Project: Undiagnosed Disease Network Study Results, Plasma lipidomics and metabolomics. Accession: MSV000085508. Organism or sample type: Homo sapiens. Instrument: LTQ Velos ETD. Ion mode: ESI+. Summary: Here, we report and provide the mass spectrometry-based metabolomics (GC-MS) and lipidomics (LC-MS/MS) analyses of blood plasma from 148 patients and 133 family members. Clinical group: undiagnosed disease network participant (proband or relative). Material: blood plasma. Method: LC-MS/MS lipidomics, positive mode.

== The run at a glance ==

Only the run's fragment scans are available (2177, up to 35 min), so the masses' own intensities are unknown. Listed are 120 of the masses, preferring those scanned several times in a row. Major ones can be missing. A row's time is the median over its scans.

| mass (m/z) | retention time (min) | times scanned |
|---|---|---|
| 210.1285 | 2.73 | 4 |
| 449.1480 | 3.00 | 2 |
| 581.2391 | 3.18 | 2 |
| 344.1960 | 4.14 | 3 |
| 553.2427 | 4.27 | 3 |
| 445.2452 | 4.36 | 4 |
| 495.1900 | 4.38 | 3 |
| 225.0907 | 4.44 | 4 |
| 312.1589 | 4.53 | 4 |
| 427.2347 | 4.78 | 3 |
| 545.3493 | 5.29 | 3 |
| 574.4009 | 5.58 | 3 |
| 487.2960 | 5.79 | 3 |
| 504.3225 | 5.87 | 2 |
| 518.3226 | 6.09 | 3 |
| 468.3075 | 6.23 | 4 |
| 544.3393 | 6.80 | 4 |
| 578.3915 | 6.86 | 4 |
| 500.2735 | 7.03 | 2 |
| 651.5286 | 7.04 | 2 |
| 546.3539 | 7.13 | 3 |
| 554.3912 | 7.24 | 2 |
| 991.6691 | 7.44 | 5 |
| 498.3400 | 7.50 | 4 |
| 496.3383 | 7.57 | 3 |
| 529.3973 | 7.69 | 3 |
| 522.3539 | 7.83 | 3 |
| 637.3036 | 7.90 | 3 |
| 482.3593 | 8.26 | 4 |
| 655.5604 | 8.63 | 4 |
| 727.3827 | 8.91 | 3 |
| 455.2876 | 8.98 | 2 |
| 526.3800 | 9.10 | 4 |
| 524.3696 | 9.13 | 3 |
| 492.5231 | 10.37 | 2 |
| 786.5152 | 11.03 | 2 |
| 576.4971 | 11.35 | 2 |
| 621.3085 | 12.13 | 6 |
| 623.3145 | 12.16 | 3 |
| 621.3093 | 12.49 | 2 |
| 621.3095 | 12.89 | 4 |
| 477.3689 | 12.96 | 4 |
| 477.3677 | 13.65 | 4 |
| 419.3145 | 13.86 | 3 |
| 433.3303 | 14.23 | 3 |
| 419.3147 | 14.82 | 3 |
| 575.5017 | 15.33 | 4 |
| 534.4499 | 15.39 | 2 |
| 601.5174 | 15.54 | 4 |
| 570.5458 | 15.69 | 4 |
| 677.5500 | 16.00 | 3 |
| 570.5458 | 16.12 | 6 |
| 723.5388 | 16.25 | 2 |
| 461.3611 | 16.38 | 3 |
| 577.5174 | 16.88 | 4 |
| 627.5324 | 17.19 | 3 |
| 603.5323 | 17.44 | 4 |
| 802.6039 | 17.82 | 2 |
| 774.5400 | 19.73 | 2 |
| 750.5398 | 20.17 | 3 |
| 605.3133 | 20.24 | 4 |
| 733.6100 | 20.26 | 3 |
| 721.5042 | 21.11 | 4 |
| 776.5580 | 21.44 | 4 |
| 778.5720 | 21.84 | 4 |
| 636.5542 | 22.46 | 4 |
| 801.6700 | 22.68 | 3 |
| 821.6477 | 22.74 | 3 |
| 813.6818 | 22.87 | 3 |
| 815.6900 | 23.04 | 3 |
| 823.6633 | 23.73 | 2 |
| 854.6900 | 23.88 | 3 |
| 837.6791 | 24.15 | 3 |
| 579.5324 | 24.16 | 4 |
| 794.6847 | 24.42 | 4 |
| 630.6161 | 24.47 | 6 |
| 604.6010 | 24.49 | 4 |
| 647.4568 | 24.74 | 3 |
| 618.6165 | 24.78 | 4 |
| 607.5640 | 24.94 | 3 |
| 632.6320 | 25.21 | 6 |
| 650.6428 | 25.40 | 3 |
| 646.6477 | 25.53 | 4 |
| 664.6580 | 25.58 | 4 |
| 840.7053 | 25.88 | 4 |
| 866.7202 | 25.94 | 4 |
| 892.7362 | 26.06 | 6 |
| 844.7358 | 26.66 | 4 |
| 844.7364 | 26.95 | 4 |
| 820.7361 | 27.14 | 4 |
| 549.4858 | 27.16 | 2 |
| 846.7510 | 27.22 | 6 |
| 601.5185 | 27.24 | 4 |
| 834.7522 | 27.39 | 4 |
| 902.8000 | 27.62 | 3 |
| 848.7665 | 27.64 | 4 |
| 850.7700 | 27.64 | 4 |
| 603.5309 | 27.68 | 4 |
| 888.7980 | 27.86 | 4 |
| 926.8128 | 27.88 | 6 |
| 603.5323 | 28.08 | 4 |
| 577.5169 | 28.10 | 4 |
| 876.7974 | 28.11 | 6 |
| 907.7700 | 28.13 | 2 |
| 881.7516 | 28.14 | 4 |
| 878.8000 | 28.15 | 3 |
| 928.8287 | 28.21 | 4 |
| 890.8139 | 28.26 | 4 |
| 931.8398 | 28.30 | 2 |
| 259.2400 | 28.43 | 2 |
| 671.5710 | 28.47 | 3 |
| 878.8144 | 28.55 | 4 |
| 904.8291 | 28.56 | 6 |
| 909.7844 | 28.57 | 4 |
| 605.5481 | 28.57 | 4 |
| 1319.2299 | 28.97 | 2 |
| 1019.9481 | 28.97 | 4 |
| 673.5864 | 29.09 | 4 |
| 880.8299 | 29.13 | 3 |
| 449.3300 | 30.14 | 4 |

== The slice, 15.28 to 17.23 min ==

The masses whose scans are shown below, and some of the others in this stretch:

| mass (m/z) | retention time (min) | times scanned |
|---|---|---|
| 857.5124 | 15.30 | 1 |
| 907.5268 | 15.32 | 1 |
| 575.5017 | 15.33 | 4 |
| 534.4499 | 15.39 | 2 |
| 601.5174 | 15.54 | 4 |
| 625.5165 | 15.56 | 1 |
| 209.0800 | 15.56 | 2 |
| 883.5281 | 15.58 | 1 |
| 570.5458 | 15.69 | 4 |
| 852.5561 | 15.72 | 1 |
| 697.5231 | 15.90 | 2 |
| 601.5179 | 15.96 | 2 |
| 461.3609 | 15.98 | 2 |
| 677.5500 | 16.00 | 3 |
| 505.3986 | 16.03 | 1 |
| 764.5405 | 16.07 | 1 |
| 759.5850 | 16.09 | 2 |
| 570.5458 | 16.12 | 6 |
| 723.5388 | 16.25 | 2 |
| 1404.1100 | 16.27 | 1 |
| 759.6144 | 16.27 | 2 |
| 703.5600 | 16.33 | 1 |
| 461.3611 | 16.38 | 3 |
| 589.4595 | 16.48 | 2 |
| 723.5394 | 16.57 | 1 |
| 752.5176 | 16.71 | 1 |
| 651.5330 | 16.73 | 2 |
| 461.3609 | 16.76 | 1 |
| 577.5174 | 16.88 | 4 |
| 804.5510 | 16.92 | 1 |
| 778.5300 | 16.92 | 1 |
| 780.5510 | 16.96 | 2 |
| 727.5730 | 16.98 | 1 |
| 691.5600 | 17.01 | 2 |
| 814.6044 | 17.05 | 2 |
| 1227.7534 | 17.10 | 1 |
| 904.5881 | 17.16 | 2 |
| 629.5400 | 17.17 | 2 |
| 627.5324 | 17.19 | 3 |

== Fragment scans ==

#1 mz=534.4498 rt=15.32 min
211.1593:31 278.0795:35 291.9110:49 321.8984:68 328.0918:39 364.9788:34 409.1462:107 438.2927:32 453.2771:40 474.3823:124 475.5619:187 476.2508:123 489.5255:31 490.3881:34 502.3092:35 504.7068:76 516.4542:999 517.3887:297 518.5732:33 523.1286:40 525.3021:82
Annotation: Tentative composition C33H60NO4+. This scan alone may not settle the call. Much of the strong signal is not assigned to this ion.

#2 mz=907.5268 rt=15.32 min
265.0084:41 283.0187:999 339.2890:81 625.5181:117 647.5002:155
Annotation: C47H81NaO13P+; most likely C47H81O13P as [M+Na]+. No structure assigned. (p = 0.98).
Peak assignments:
265.0084: C6H11NaO8P+
283.0187: C6H13NaO9P+
339.2890: C21H39O3+

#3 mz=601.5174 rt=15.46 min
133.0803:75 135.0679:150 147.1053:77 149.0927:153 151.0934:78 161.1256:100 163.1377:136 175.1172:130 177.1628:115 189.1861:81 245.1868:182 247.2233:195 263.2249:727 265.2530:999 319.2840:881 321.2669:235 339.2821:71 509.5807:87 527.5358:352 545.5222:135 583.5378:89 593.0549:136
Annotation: Tentative composition C39H69O4+.

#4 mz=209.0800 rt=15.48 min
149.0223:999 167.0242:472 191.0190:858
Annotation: C11H13O4+; most likely C11H12O4 as [M+H]+. No structure assigned. Much of the strong signal is not assigned to this ion.

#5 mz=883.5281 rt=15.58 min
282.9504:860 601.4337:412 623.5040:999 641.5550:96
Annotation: Tentative composition C47H80O13P+. This scan alone may not settle the call.

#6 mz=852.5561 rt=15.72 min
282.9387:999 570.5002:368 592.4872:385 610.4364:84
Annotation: Tentative composition C48H79NNaO10+. Another ion of the same compound would help confirm this. Much of the strong signal is not assigned to this ion.

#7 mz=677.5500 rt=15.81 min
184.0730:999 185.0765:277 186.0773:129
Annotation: Likely inorganic or metal-containing ion. This scan alone may not settle the call. (p = 0.77)

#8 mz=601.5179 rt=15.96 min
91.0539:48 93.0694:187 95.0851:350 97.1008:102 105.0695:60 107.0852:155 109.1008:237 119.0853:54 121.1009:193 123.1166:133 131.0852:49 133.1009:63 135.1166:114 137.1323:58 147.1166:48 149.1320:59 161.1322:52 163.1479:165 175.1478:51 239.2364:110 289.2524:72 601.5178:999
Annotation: C39H69O4+; most likely C39H70O5 as [M+H-H2O]+. No structure assigned. (p = 0.96). Class: Glycerolipids.
Peak assignments:
91.0539: C7H7+
93.0694: C7H9+
95.0851: C7H11+
97.1008: C7H13+
105.0695: C8H9+
107.0852: C8H11+
109.1008: C8H13+
119.0853: C9H11+
121.1009: C9H13+
123.1166: C9H15+
131.0852: C10H11+
133.1009: C10H13+
135.1166: C10H15+
137.1323: C10H17+
147.1166: C11H15+
149.1320: C11H17+
161.1322: C12H17+
163.1479: C12H19+
175.1478: C13H19+
239.2364: C16H31O+
289.2524: C20H33O+
601.5178: C39H69O4+ (precursor)

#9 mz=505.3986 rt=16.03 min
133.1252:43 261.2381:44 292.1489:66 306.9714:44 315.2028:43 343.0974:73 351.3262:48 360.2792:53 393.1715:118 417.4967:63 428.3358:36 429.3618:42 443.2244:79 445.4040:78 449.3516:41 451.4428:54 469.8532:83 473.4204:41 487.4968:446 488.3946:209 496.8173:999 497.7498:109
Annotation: Tentative composition C30H53N2O4+. This scan alone may not settle the call. Much of the strong signal is not assigned to this ion.

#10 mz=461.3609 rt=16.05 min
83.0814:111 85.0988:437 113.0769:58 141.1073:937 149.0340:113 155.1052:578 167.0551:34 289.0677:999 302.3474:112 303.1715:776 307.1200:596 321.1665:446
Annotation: Tentative composition C29H49O4+. This scan alone may not settle the call. Much of the strong signal is not assigned to this ion.

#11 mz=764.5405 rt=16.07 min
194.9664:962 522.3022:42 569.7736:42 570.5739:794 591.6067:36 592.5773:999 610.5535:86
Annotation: Tentative composition C40H79NO10P+. This scan alone may not settle the call. (p = 0.71)

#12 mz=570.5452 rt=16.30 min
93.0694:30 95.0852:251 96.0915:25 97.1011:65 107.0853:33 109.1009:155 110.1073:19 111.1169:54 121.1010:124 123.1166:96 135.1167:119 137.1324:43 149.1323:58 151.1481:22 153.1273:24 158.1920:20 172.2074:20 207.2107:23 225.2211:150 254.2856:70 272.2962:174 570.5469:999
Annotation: Low-mass fragments fit 153.1273 C10H17O+, 151.1481 C11H19+, 149.1323 C11H17+, 137.1324 C10H17+, 135.1167 C10H15+, 123.1166 C9H15+, 121.1010 C9H13+, 111.1169 C8H15+, 109.1009 C8H13+, 107.0853 C8H11+, 97.1011 C7H13+, 95.0852 C7H11+, 93.0694 C7H9+. Formula: undetermined. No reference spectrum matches.

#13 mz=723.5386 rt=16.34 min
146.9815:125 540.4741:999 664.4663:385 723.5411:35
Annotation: Lipid SM 34:2;O2 (C39H77N2O6P, [M+Na]+); chains and positions are not fixed. (p = 0.98).
Peak assignments:
146.9815: C2H5NaO4P+
540.4741: C34H63NNaO2+ (loss of C5H14NO4P)
664.4663: C36H68NNaO6P+ (loss of C3H9N)
723.5411: C39H77N2NaO6P+ (precursor)

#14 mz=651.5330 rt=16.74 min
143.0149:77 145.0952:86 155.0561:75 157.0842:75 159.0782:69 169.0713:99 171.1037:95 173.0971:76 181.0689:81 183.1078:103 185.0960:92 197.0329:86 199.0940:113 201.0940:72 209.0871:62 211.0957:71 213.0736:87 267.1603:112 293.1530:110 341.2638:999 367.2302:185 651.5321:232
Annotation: Composition C43H71O4+; not identified further. This scan alone may not settle the call. Much of the strong signal is not assigned to this ion.

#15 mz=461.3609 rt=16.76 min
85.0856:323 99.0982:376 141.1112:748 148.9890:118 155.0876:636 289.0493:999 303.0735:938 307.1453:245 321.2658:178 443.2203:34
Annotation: Composition C29H49O4+; not identified further. This scan alone may not settle the call. Much of the strong signal is not assigned to this ion.

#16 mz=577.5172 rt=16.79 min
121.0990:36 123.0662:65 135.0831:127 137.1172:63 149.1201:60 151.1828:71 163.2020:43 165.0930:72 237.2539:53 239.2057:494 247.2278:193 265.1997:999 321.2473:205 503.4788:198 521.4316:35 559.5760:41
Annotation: Composition C37H69O4+; not identified further. This scan alone may not settle the call.

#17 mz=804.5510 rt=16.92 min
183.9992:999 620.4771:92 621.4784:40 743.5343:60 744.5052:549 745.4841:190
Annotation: Tentative composition C46H79NO8P+. This scan alone may not settle the call.

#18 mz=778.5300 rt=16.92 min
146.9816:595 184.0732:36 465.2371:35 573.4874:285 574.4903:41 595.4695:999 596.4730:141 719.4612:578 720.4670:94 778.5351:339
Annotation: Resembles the [M+Na]+ spectrum of PC 34:1 (m/z 782.5670); the precursor differs by -H4. (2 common, 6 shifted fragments) That gives C42H78NO8P ([M+Na]+). Reads as four fewer hydrogens (two more double bonds or rings).
Peak assignments:
146.9816: C2H5NaO4P+
573.4874: C37H65O4+
719.4612: C39H69NaO8P+ (loss of C3H9N)
778.5351: C42H78NNaO8P+ (precursor)

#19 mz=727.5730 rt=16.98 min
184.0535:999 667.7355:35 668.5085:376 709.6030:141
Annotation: Tentative composition C41H80N2O6P+. This scan alone may not settle the call.

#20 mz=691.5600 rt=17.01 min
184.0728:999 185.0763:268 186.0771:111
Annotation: Likely inorganic or metal-containing ion. This scan alone may not settle the call. (p = 0.78)

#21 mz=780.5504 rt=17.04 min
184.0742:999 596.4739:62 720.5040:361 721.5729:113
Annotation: phosphatidylcholine; PC 36:5; C44H78NO8P; [M+H]+.

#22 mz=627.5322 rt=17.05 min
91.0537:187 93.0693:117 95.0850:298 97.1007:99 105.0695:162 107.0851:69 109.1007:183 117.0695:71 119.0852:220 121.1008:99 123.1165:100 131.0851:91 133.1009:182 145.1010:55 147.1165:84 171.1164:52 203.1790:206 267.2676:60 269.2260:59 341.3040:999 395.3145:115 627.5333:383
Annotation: Tentative composition C41H71O4+.
Peak assignments:
91.0537: C7H7+
93.0693: C7H9+
95.0850: C7H11+
97.1007: C7H13+
105.0695: C8H9+
107.0851: C8H11+
109.1007: C8H13+
117.0695: C9H9+
119.0852: C9H11+
121.1008: C9H13+
123.1165: C9H15+
131.0851: C10H11+
133.1009: C10H13+
145.1010: C11H13+
147.1165: C11H15+
171.1164: C13H15+
203.1790: C15H23+
267.2676: C18H35O+
269.2260: C20H29+
341.3040: C21H41O3+
395.3145: C24H43O4+
627.5333: C41H71O4+ (precursor)

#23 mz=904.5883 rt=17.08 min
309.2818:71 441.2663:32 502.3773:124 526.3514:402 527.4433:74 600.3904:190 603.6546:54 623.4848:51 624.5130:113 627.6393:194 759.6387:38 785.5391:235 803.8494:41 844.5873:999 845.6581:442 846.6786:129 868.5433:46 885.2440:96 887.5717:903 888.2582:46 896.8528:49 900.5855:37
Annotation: Tentative composition C47H87NO13P+. This scan alone may not settle the call.

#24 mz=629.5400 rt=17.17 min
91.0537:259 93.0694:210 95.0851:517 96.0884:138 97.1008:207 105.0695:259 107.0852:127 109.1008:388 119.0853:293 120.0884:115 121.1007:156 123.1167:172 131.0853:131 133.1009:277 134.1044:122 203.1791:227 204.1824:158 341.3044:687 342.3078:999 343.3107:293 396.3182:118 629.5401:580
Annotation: Tentative composition C41H71O4+. The selected precursor is its M+2 isotope peak. (p = 0.84)

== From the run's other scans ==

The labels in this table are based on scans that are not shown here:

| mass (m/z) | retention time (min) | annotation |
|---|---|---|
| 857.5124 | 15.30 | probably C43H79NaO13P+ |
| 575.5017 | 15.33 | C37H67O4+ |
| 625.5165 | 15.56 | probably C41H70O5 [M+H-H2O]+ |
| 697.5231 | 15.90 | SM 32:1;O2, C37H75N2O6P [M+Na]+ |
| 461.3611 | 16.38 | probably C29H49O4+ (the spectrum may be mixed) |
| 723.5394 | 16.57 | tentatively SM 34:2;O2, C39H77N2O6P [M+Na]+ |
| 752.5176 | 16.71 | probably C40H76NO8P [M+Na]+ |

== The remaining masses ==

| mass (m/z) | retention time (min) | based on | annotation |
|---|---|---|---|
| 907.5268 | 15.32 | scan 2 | probably C47H81O13P [M+Na]+ |
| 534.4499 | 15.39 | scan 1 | tentatively C33H60NO4+ (the spectrum may be mixed) |
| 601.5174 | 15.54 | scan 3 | tentatively C39H69O4+ |
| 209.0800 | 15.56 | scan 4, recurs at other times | probably C11H12O4 [M+H]+ (the spectrum may be mixed) (perhaps background, or a peak's tail) |
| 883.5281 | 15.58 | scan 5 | tentatively C47H80O13P+ |
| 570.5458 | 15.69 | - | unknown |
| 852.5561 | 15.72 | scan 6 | tentatively C48H79NNaO10+ (the spectrum may be mixed) |
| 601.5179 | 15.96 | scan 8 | probably C39H70O5 [M+H-H2O]+ |
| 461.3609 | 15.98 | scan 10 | tentatively C29H49O4+ (the spectrum may be mixed) |
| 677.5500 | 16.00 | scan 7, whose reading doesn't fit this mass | unknown |
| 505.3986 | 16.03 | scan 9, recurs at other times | tentatively C30H53N2O4+ (the spectrum may be mixed) (perhaps background, or a peak's tail) |
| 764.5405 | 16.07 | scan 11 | tentatively C40H79NO10P+ |
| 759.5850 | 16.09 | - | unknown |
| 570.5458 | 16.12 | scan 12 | unknown |
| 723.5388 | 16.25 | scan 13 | SM 34:2;O2, C39H77N2O6P [M+Na]+ |
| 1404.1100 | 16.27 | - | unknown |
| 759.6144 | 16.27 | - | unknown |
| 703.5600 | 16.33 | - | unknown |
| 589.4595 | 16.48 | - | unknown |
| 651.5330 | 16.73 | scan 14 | probably C43H71O4+ (the spectrum may be mixed) |
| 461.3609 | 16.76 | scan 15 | probably C29H49O4+ (the spectrum may be mixed) |
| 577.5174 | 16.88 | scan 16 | probably C37H69O4+ |
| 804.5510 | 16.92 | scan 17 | tentatively C46H79NO8P+ |
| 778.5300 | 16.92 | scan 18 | probably C42H78NO8P [M+Na]+ |
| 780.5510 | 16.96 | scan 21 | PC 36:5, C44H78NO8P [M+H]+ |
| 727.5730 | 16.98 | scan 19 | tentatively C41H80N2O6P+ |
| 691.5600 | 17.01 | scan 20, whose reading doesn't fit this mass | unknown |
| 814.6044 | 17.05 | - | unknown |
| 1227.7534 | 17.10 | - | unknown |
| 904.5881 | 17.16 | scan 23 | tentatively C47H87NO13P+ |
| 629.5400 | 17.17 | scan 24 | perhaps an isotope peak of C41H71O4+ |
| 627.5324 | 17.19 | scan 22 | tentatively C41H71O4+ |